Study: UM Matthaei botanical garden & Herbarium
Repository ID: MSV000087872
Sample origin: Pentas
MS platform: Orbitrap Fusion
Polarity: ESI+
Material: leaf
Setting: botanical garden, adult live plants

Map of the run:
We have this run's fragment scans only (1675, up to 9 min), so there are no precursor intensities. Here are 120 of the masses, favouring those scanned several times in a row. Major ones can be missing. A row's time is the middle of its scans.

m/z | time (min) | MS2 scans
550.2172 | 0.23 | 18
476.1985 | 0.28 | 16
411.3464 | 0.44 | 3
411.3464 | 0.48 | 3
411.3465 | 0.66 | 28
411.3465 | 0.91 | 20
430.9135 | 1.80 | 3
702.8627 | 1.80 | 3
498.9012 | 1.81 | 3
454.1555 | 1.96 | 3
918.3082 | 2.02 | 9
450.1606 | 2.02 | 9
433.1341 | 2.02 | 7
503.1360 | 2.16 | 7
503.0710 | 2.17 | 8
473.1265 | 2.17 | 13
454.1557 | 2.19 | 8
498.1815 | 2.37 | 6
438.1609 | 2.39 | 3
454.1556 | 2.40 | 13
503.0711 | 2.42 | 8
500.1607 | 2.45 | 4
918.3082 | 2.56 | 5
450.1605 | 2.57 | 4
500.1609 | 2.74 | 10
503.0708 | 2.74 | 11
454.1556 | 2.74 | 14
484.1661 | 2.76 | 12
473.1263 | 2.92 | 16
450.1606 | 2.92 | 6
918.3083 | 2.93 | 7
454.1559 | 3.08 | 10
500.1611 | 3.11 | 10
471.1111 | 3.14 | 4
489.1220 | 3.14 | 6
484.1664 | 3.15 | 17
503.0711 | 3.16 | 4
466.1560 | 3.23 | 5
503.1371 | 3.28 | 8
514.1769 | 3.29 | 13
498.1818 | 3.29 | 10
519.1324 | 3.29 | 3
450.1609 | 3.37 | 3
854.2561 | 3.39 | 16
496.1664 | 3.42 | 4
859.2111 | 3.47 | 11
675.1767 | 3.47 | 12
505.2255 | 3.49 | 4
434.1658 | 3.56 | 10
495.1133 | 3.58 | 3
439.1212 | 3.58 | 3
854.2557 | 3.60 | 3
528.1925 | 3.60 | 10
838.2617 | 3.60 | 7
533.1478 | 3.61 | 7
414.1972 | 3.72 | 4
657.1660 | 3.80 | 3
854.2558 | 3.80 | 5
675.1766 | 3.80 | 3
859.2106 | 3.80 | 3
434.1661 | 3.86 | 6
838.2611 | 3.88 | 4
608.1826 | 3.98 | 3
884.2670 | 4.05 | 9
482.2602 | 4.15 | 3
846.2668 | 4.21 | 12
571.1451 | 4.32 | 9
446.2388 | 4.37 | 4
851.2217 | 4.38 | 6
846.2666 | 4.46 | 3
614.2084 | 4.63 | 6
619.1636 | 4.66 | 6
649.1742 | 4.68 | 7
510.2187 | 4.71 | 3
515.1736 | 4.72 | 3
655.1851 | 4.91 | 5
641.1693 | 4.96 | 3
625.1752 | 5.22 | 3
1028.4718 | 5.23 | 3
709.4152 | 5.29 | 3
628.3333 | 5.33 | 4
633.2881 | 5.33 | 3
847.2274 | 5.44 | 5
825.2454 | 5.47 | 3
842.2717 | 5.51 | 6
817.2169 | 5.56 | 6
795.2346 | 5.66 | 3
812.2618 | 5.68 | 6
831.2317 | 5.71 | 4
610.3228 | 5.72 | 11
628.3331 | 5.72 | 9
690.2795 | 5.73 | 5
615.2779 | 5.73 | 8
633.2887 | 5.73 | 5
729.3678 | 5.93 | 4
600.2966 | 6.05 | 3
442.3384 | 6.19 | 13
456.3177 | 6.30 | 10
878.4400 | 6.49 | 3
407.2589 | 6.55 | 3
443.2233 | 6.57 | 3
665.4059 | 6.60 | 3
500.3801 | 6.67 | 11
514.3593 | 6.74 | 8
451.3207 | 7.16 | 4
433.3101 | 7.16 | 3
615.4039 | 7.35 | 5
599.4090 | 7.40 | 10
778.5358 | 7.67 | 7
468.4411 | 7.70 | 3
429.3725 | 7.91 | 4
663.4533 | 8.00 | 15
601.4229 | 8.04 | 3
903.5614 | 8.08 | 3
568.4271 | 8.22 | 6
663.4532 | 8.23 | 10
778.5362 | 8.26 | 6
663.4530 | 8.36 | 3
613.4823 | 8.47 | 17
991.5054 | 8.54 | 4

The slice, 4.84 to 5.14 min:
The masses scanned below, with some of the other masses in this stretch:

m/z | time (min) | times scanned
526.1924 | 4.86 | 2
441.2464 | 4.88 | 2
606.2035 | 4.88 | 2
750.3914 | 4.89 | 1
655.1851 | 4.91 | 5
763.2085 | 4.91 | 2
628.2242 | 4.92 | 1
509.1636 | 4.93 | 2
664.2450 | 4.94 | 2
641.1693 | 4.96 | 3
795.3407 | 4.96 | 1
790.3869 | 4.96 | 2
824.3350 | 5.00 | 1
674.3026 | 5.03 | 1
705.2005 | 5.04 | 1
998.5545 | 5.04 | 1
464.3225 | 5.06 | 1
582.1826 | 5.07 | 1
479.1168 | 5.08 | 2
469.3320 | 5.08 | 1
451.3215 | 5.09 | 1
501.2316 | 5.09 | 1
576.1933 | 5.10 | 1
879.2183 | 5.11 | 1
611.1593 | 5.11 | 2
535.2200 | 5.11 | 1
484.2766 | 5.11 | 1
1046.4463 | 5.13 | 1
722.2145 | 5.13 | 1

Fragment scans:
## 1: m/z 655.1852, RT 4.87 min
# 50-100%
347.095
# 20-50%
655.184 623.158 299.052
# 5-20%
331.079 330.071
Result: C27H36NaO17+; most likely C27H36O17 as [M+Na]+. No structure assigned. Estimated probability 0.99.
Peak assignments:
  299.052: C14H12NaO6+
  331.079: C15H16NaO7+
  347.095: C12H20NaO10+
  623.158: C26H32NaO16+ (CH4O lost)
  655.184: C27H36NaO17+ precursor

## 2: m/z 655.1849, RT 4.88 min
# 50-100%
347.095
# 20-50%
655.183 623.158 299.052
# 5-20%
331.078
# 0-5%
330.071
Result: C27H36NaO17+; most likely C27H36O17 as [M+Na]+. No structure assigned. Estimated probability 0.99.
Peak assignments:
  299.052: C14H12NaO6+
  331.078: C15H16NaO7+
  347.095: C12H20NaO10+
  623.158: C26H32NaO16+ (CH4O lost)
  655.183: C27H36NaO17+ precursor

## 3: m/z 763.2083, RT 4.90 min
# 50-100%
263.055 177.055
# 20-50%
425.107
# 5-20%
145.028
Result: C35H39O19+; most likely C35H38O19 as [M+H]+. No structure assigned. Estimated probability 0.71.
Peak assignments:
  145.028: C9H5O2+
  177.055: C10H9O3+
  263.055: C13H11O6+
  425.107: C19H21O11+

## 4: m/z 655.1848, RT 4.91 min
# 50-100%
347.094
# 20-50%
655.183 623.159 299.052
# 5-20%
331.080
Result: C27H36NaO17+; most likely C27H36O17 as [M+Na]+. No structure assigned. Estimated probability 0.99.
Peak assignments:
  299.052: C14H12NaO6+
  331.080: C15H16NaO7+
  347.094: C12H20NaO10+
  623.159: C26H32NaO16+ (CH4O lost)
  655.183: C27H36NaO17+ precursor

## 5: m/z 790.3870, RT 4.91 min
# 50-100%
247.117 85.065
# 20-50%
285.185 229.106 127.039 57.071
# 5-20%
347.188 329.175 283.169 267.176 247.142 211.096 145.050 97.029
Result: C37H60NO17+; most likely C37H56O17 as [M+NH4]+. No structure assigned. Estimated probability 0.97. Likely class: Prenol lipids.
Peak assignments:
  57.071: C4H9+
  85.065: C5H9O+
  97.029: C5H5O2+
  127.039: C6H7O3+
  145.050: C6H9O4+
  211.096: C11H15O4+
  229.106: C11H17O5+
  247.117: C11H19O6+
  283.169: C19H23O2+
  285.185: C19H25O2+
  329.175: C20H25O4+

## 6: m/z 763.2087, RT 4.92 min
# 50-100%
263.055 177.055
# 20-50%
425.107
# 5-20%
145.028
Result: C35H39O19+; most likely C35H38O19 as [M+H]+. No structure assigned. Estimated probability 0.71.
Peak assignments:
  145.028: C9H5O2+
  177.055: C10H9O3+
  263.055: C13H11O6+
  425.107: C19H21O11+

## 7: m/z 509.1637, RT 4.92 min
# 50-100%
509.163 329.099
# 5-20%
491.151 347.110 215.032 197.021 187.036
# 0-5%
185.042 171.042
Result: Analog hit: Asperulosidic acid | CC(=O)OCC1=CC(O)C2C(C(=O)O)=COC(OC3OC(CO)C(O)C(O)C3O)C12 | [M+Na]+ | delta +54.0470 | +C4H6. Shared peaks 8, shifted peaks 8. Formula C22H30O12, [M+Na]+.
Peak assignments:
  171.042: C9H8NaO2+
  185.042: C6H10NaO5+
  187.036: C9H8NaO3+
  197.021: C10H6NaO3+
  215.032: C10H8NaO4+
  329.099: C16H18NaO6+
  347.110: C16H20NaO7+
  491.151: C22H28NaO11+ (H2O lost)
  509.163: C22H30NaO12+ precursor

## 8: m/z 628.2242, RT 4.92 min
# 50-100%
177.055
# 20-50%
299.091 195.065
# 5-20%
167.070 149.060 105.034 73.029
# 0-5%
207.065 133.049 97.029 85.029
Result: C28H38NO15+; most likely C28H34O15 as [M+NH4]+. No structure assigned. Estimated probability 1.00.
Peak assignments:
  73.029: C3H5O2+
  85.029: C4H5O2+
  97.029: C5H5O2+
  105.034: C7H5O+
  133.049: C5H9O4+
  149.060: C9H9O2+
  167.070: C9H11O3+
  177.055: C10H9O3+
  195.065: C10H11O4+
  207.065: C11H11O4+
  299.091: C17H15O5+

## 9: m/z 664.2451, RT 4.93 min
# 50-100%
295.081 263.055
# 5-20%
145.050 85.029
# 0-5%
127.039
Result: C28H42NO17+; most likely C28H38O17 as [M+NH4]+. No structure assigned. Estimated probability 0.85.
Peak assignments:
  85.029: C4H5O2+
  127.039: C6H7O3+
  145.050: C6H9O4+
  263.055: C13H11O6+
  295.081: C14H15O7+

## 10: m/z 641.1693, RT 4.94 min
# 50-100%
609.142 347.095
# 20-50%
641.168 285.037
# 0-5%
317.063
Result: C26H34NaO17+; most likely C26H34O17 as [M+Na]+. No structure assigned. Estimated probability 0.94.
Peak assignments:
  285.037: C13H10NaO6+
  317.063: C14H14NaO7+
  347.095: C12H20NaO10+
  609.142: C25H30NaO16+ (CH4O lost)
  641.168: C26H34NaO17+ precursor

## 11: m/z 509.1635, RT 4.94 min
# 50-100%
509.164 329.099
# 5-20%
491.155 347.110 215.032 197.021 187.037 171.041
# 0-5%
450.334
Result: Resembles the [M+Na]+ spectrum of Asperulosidic acid (CC(=O)OCC1=CC(O)C2C(C(=O)O)=COC(OC3OC(CO)C(O)C(O)C3O)C12, m/z 455.1160); the precursor differs by +C4H6. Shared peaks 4, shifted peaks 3. Likely C22H30O12, observed as [M+Na]+. The link is tentative.
Peak assignments:
  171.041: C9H8NaO2+
  187.037: C9H8NaO3+
  197.021: C10H6NaO3+
  215.032: C10H8NaO4+
  329.099: C16H18NaO6+
  347.110: C16H20NaO7+
  491.155: C22H28NaO11+ (H2O lost)
  509.164: C22H30NaO12+ precursor

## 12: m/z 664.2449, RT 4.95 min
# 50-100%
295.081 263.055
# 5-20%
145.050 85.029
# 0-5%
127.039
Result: C28H42NO17+; most likely C28H38O17 as [M+NH4]+. No structure assigned. Estimated probability 0.85.
Peak assignments:
  85.029: C4H5O2+
  127.039: C6H7O3+
  145.050: C6H9O4+
  263.055: C13H11O6+
  295.081: C14H15O7+

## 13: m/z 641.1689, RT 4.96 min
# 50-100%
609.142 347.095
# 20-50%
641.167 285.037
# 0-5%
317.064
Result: C26H34NaO17+; most likely C26H34O17 as [M+Na]+. No structure assigned. Estimated probability 0.94.
Peak assignments:
  285.037: C13H10NaO6+
  317.064: C14H14NaO7+
  347.095: C12H20NaO10+
  609.142: C25H30NaO16+ (CH4O lost)
  641.167: C26H34NaO17+ precursor

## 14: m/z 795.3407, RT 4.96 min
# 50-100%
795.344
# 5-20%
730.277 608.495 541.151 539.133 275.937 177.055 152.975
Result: Appears at about the same time as scan 5, and the two masses fit one molecule, C37H56O17, as [M+NH4]+ there and [M+Na]+ here. That would make the ion C37H56NaO17+.

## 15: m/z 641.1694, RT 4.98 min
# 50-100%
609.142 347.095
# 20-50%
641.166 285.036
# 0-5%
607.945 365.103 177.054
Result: C26H34NaO17+; most likely C26H34O17 as [M+Na]+. No structure assigned. Estimated probability 0.94.
Peak assignments:
  285.036: C13H10NaO6+
  347.095: C12H20NaO10+
  609.142: C25H30NaO16+ (CH4O lost)
  641.166: C26H34NaO17+ precursor

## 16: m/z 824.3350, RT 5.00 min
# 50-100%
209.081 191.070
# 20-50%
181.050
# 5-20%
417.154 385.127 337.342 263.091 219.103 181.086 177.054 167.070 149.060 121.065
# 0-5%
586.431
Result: C39H54NO18+; most likely C39H50O18 as [M+NH4]+. No structure assigned. Estimated probability 0.97.
Chance of each structure for C39H50O18 [M+NH4]+:
  COc1cc(C2OCC3C(c4cc(OC)c(OC(CO)C(O)c5cc(OC)c(OC6OC(CO)C(O)C(O)C6O)c(OC)c5)c(OC)c4)OCC23)cc(OC)c1O (9%)
  COc1cc(C(O)C(CO)Oc2c(OC)cc(C3OCC4C(c5cc(OC)c(OC6OC(CO)C(O)C(O)C6O)c(OC)c5)OCC34)cc2OC)cc(OC)c1O (7%)
  none of these (84%)
Peak assignments:
  121.065: C8H9O+
  149.060: C9H9O2+
  167.070: C9H11O3+
  177.054: C10H9O3+
  181.050: C9H9O4+
  181.086: C10H13O3+
  191.070: C11H11O3+
  209.081: C11H13O4+
  219.103: C13H15O3+
  263.091: C14H15O5+
  385.127: C21H21O7+
  417.154: C22H25O8+

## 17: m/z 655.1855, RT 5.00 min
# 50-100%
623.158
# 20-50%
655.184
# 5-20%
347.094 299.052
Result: Tentative composition C27H36NaO17+. Estimated probability 0.54.
Peak assignments:
  299.052: C14H12NaO6+
  347.094: C12H20NaO10+
  623.158: C26H32NaO16+ (CH4O lost)
  655.184: C27H36NaO17+ precursor

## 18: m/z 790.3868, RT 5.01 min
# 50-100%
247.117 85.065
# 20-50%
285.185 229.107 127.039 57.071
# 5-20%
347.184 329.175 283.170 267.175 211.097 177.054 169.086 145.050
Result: C37H60NO17+; most likely C37H56O17 as [M+NH4]+. No structure assigned. Estimated probability 0.98. Likely class: Prenol lipids.
Peak assignments:
  57.071: C4H9+
  85.065: C5H9O+
  127.039: C6H7O3+
  145.050: C6H9O4+
  169.086: C9H13O3+
  177.054: C10H9O3+
  211.097: C11H15O4+
  229.107: C11H17O5+
  247.117: C11H19O6+
  267.175: C19H23O+
  283.170: C19H23O2+
  285.185: C19H25O2+
  329.175: C20H25O4+
  347.184: C20H27O5+

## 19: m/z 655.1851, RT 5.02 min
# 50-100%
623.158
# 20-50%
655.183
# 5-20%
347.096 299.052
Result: Tentative composition C27H36NaO17+. Estimated probability 0.54.
Peak assignments:
  299.052: C14H12NaO6+
  347.096: C12H20NaO10+
  623.158: C26H32NaO16+ (CH4O lost)
  655.183: C27H36NaO17+ precursor

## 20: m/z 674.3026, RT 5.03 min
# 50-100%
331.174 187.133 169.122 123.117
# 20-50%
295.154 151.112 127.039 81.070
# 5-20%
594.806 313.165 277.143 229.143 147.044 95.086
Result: C31H48NO15+; most likely C31H44O15 as [M+NH4]+. No structure assigned. Estimated probability 0.97.
Peak assignments:
  81.070: C6H9+
  95.086: C7H11+
  123.117: C9H15+
  127.039: C6H7O3+
  147.044: C9H7O2+
  151.112: C10H15O+
  169.122: C10H17O2+
  187.133: C10H19O3+
  229.143: C12H21O4+
  277.143: C16H21O4+
  295.154: C16H23O5+
  313.165: C16H25O6+
  331.174: C16H27O7+

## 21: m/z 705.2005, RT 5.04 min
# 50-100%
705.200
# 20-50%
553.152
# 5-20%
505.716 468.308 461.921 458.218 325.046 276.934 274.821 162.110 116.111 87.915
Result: Tentative composition C31H38NaO17+. This scan alone may not settle the call.

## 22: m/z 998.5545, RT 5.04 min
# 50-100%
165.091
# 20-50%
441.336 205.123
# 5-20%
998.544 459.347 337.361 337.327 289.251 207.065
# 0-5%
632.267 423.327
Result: Tentative composition C47H84NO21+. Estimated probability 0.51.
Peak assignments:
  165.091: C10H13O2+
  205.123: C13H17O2+
  207.065: C11H11O4+
  423.327: C29H43O2+
  441.336: C29H45O3+
  459.347: C29H47O4+
  998.544: C47H84NO21+ precursor

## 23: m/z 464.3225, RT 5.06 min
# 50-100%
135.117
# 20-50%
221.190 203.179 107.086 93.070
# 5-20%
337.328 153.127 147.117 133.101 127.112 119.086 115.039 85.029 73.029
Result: C23H46NO8+; most likely C23H42O8 as [M+NH4]+. No structure assigned. Estimated probability 0.77.
Peak assignments:
  73.029: C3H5O2+
  85.029: C4H5O2+
  93.070: C7H9+
  107.086: C8H11+
  115.039: C5H7O3+
  119.086: C9H11+
  127.112: C8H15O+
  133.101: C10H13+
  135.117: C10H15+
  147.117: C11H15+
  153.127: C10H17O+
  203.179: C15H23+
  221.190: C15H25O+

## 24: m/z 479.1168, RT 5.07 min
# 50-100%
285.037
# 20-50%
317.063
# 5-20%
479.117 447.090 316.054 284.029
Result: Tentative composition C22H23O12+. This scan alone may not settle the call.

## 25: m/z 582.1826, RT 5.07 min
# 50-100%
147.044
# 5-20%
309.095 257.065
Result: Composition C26H32NO14+; not identified further. Estimated probability 0.94.
Peak assignments:
  147.044: C9H7O2+
  257.065: C11H13O7+

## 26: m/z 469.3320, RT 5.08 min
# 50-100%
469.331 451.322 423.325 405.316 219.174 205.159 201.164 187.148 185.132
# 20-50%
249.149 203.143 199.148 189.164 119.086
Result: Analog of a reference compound (C=C(C)C1CCC2(C(=O)O)CCC3(C)C(CCC4C5(C)CCC(=O)C(C)(C)C5C(O)CC43C)C12); mass difference -2.0157, -H2. 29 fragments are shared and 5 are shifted. Ion C30H45O4+, neutral C30H44O4. Treat the relationship as a lead only.
Peak assignments:
  119.086: C9H11+
  185.132: C14H17+
  187.148: C14H19+
  189.164: C14H21+
  199.148: C15H19+
  201.164: C15H21+
  203.143: C14H19O+
  205.159: C14H21O+
  219.174: C15H23O+
  405.316: C29H41O+ (CH2O2 + H2O lost)
  451.322: C30H43O3+ (H2O lost)
  469.331: C30H45O4+ precursor

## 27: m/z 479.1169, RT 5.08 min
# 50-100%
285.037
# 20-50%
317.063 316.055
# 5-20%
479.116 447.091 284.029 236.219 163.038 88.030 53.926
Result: Tentative composition C22H23O12+. This scan alone may not settle the call.

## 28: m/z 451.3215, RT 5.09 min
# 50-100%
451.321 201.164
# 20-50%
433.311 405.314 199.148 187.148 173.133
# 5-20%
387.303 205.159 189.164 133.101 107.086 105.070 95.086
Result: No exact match. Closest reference: 3-Hydroxy-11-ursen-28,13-olide, CC1CCC23CCC4(C)C5(C)CCC6C(C)(C)C(O)CCC6(C)C5C=CC4(OC2=O)C3C1C ([M+H-H2O]+ 437.3414), shifted by +13.9793 (+O -H2). 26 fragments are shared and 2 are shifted. That gives C30H43O3+. The scaffold is a hypothesis.
Peak assignments:
  95.086: C7H11+
  105.070: C8H9+
  107.086: C8H11+
  133.101: C10H13+
  173.133: C13H17+
  187.148: C14H19+
  189.164: C14H21+
  199.148: C15H19+
  201.164: C15H21+
  205.159: C14H21O+
  405.314: C29H41O+ (CH2O2 lost)
  451.321: C30H43O3+ precursor

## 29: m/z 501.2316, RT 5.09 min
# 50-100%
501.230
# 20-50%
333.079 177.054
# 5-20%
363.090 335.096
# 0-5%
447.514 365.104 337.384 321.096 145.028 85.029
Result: Tentative composition C22H38NaO11+. This scan alone may not settle the call. Estimated probability 0.71.
Peak assignments:
  85.029: C4H5O2+
  145.028: C9H5O2+
  177.054: C10H9O3+
  333.079: C11H18NaO10+
  363.090: C12H20NaO11+
  501.230: C22H38NaO11+ precursor

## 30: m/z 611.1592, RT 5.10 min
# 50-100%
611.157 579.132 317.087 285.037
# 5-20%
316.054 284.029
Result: Mass differences fit CH4O to 579.132. Candidate ion formulas, none certain: C25H32NaO16+ 0.31. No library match.

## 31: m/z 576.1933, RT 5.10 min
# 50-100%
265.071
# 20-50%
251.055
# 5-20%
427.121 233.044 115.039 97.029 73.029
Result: Tentative composition C24H34NO15+. Estimated probability 0.60.
Peak assignments:
  73.029: C3H5O2+
  97.029: C5H5O2+
  115.039: C5H7O3+
  233.044: C12H9O5+
  251.055: C12H11O6+
  265.071: C13H13O6+

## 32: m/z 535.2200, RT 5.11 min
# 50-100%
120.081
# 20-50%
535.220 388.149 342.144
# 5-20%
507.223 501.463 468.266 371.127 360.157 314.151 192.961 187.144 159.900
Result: Tentative composition C28H31N4O7+. Estimated probability 0.66.
Peak assignments:
  120.081: C8H10N+
  187.144: C9H19N2O2+
  342.144: C18H20N3O4+
  360.157: C18H22N3O5+
  507.223: C27H31N4O6+ (CO lost)
  535.220: C28H31N4O7+ precursor

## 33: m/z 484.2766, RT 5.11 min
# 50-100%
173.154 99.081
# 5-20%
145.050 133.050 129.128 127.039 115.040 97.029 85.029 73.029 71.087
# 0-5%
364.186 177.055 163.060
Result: C21H42NO11+; most likely C21H38O11 as [M+NH4]+. No structure assigned. Estimated probability 0.97. Likely class: Fatty Acyls.
Peak assignments:
  71.087: C5H11+
  73.029: C3H5O2+
  85.029: C4H5O2+
  97.029: C5H5O2+
  99.081: C6H11O+
  115.040: C5H7O3+
  127.039: C6H7O3+
  129.128: C8H17O+
  133.050: C5H9O4+
  145.050: C6H9O4+
  163.060: C6H11O5+
  173.154: C10H21O2+
  177.055: C10H9O3+

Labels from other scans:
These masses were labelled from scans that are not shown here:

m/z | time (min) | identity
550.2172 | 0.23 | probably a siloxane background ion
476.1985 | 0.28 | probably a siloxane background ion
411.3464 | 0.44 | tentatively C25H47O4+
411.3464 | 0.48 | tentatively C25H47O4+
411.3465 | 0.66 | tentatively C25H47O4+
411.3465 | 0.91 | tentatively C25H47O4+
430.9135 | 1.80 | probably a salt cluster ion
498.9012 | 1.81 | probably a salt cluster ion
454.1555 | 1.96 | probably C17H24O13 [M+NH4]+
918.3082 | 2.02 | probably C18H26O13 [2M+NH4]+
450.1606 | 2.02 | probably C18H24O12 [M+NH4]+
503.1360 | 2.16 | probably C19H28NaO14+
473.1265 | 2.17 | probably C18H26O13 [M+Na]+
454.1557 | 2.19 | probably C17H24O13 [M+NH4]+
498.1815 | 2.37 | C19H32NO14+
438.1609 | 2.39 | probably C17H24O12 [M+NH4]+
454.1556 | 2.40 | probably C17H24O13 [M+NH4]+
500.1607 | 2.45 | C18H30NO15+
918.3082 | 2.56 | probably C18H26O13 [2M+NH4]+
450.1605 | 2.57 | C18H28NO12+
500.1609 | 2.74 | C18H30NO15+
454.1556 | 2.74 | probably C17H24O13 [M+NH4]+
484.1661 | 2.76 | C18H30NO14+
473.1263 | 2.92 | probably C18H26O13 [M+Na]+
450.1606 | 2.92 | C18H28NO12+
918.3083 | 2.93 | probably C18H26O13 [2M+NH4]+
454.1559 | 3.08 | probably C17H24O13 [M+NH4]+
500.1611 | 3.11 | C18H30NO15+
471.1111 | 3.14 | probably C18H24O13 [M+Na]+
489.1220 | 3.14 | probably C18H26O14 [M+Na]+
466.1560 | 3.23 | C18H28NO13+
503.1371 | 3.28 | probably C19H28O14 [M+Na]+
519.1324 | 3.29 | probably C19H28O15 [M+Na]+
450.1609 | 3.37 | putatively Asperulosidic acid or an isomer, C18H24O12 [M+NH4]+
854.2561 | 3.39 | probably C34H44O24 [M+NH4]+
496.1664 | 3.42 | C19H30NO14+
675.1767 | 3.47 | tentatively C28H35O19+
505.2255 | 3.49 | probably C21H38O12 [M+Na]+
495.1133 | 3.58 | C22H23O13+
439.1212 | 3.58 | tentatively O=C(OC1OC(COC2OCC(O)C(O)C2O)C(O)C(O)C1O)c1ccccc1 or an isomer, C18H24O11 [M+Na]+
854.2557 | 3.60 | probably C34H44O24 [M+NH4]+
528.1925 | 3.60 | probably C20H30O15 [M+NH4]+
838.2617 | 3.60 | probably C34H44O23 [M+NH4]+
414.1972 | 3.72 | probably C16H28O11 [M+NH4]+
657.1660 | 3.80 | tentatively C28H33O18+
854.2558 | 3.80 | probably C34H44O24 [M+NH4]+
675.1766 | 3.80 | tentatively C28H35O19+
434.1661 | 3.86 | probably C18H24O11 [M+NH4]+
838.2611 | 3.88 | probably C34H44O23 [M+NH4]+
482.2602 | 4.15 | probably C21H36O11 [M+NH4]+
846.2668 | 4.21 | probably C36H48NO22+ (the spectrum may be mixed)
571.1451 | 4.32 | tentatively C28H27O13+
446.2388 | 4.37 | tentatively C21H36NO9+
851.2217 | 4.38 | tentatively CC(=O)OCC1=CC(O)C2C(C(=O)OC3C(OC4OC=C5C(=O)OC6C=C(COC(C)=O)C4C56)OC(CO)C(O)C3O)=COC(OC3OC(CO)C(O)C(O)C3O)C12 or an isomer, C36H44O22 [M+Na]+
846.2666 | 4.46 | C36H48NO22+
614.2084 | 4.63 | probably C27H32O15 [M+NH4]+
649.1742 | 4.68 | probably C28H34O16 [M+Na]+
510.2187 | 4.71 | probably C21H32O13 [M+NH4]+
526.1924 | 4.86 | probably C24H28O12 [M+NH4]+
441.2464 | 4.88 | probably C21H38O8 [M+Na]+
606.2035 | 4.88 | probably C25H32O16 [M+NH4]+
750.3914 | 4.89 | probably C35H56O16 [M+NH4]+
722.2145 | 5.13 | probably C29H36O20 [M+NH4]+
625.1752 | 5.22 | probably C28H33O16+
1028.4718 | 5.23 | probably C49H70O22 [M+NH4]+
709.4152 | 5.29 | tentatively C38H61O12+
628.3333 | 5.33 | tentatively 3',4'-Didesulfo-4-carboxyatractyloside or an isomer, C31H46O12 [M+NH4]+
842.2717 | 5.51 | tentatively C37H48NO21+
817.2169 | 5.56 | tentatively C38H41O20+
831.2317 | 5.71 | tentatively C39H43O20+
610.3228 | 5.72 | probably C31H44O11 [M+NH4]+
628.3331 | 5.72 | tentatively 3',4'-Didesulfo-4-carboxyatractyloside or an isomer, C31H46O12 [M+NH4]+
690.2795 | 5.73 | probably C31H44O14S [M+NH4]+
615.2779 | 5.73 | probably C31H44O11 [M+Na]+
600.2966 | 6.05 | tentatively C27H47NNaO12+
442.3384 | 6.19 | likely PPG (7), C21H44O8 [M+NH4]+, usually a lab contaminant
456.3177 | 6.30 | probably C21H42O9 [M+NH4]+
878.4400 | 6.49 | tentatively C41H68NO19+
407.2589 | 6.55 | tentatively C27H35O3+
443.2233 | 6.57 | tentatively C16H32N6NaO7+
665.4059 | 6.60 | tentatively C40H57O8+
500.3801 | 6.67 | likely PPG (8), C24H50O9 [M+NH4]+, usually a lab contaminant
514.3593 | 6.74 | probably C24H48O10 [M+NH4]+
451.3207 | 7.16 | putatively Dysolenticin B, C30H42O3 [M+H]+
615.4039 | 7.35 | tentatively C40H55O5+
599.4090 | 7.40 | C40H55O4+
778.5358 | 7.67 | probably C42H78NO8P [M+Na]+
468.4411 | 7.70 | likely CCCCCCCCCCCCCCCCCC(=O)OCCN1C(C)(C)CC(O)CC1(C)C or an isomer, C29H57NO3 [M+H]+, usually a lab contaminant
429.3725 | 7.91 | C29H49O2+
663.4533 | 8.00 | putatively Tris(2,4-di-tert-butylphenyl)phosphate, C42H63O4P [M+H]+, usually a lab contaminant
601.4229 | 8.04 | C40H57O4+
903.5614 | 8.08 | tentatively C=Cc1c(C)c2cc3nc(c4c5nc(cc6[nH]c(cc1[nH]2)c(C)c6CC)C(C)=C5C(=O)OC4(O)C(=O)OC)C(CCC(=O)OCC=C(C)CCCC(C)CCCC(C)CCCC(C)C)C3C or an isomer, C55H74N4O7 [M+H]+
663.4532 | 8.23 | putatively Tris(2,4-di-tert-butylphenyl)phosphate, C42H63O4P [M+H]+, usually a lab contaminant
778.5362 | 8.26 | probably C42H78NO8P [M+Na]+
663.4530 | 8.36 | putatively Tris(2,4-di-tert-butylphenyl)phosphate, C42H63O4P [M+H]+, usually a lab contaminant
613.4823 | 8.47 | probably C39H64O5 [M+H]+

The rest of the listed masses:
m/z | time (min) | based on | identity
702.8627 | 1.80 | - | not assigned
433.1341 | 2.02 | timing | probably [M+H]+ of the molecule that gives 450.1606 (C18H24O12)
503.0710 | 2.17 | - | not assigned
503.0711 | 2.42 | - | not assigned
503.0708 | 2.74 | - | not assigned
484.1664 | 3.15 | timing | probably [M+NH4]+ of the molecule that gives 489.1220 (C18H26O14)
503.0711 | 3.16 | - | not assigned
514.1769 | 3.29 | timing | probably [M+NH4]+ of the molecule that gives 519.1324 (C19H28O15)
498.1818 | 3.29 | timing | probably [M+NH4]+ of the molecule that gives 503.1371 (C19H28O14)
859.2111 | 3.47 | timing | probably [M+Na]+ of the molecule that gives 854.2561 (C34H44O24)
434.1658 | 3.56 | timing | probably [M+NH4]+ of the molecule that gives 439.1212 (C18H24O11)
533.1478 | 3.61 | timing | probably [M+Na]+ of the molecule that gives 528.1925 (C20H30O15)
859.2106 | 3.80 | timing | probably [M+Na]+ of the molecule that gives 854.2558 (C34H44O24)
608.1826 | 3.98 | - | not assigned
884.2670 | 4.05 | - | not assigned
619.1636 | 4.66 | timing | probably [M+Na]+ of the molecule that gives 614.2084 (C27H32O15)
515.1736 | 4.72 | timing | probably [M+Na]+ of the molecule that gives 510.2187 (C21H32O13)
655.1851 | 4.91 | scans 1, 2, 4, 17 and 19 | probably C27H36O17 [M+Na]+
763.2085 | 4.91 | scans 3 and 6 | probably C35H38O19 [M+H]+
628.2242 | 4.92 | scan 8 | probably C28H34O15 [M+NH4]+
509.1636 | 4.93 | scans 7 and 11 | probably C22H30O12 [M+Na]+
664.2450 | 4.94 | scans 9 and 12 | probably C28H38O17 [M+NH4]+
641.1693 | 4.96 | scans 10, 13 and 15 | probably C26H34O17 [M+Na]+
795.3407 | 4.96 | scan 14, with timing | probably [M+Na]+ of the molecule that gives 790.3869 (C37H56O17)
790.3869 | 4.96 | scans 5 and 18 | probably C37H56O17 [M+NH4]+
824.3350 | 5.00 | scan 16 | probably C39H50O18 [M+NH4]+
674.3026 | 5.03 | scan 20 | probably C31H44O15 [M+NH4]+
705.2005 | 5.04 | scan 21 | tentatively C31H38NaO17+
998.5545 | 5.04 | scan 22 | tentatively C47H84NO21+
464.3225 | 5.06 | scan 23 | probably C23H42O8 [M+NH4]+
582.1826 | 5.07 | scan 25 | C26H32NO14+
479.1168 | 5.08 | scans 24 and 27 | tentatively C22H23O12+
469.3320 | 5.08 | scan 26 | C30H45O4+
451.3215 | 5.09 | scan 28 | C30H43O3+
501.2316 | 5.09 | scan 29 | tentatively C22H38NaO11+
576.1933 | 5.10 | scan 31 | tentatively C24H34NO15+
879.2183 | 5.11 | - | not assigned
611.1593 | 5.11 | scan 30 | not assigned
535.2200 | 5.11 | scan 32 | tentatively C28H31N4O7+
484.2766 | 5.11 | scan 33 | probably C21H38O11 [M+NH4]+
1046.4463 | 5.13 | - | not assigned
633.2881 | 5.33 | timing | probably [M+Na]+ of the molecule that gives 628.3333 (tentatively 3',4'-Didesulfo-4-carboxyatractyloside or an isomer)
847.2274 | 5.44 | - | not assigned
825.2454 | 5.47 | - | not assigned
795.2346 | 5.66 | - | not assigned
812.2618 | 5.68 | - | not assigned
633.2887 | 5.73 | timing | probably [M+Na]+ of the molecule that gives 628.3331 (tentatively 3',4'-Didesulfo-4-carboxyatractyloside or an isomer)
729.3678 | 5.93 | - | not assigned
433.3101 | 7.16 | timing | probably [M+H-H2O]+ of the molecule that gives 451.3207 (putatively Dysolenticin B)
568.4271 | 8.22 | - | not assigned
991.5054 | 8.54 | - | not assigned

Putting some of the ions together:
- At 2.02 min, 2 masses probably come from one molecule, C18H24O12: 450.1606 [M+NH4]+ and 433.1341 [M+H]+.
- At 3.14 min, 2 masses probably come from one molecule, C18H26O14: 489.1220 [M+Na]+ and 484.1664 [M+NH4]+.
- At 3.28 min, 2 masses probably come from one molecule, C19H28O14: 503.1371 [M+Na]+ and 498.1818 [M+NH4]+.
- At 3.29 min, 2 masses probably come from one molecule, C19H28O15: 519.1324 [M+Na]+ and 514.1769 [M+NH4]+.
- At 3.39 min, 2 masses probably come from one molecule, C34H44O24: 854.2561 [M+NH4]+ and 859.2111 [M+Na]+.
- At 3.58 min, 2 masses probably come from one molecule, tentatively O=C(OC1OC(COC2OCC(O)C(O)C2O)C(O)C(O)C1O)c1ccccc1 or an isomer (C18H24O11): 439.1212 [M+Na]+ and 434.1658 [M+NH4]+.
- At 3.60 min, 2 masses probably come from one molecule, C20H30O15: 528.1925 [M+NH4]+ and 533.1478 [M+Na]+.
- At 3.80 min, 2 masses probably come from one molecule, C34H44O24: 854.2558 [M+NH4]+ and 859.2106 [M+Na]+.
- At 4.63 min, 2 masses probably come from one molecule, C27H32O15: 614.2084 [M+NH4]+ and 619.1636 [M+Na]+.
- At 4.71 min, 2 masses probably come from one molecule, C21H32O13: 510.2187 [M+NH4]+ and 515.1736 [M+Na]+.
- At 4.96 min, 2 masses probably come from one molecule, C37H56O17: 790.3869 [M+NH4]+ and 795.3407 [M+Na]+.
- At 5.33 min, 2 masses probably come from one molecule, tentatively 3',4'-Didesulfo-4-carboxyatractyloside or an isomer (C31H46O12): 628.3333 [M+NH4]+ and 633.2881 [M+Na]+.
- At 5.72 min, 2 masses probably come from one molecule, tentatively 3',4'-Didesulfo-4-carboxyatractyloside or an isomer (C31H46O12): 628.3331 [M+NH4]+ and 633.2887 [M+Na]+.
- At 7.16 min, 2 masses probably come from one molecule, putatively Dysolenticin B (C30H42O3): 451.3207 [M+H]+ and 433.3101 [M+H-H2O]+.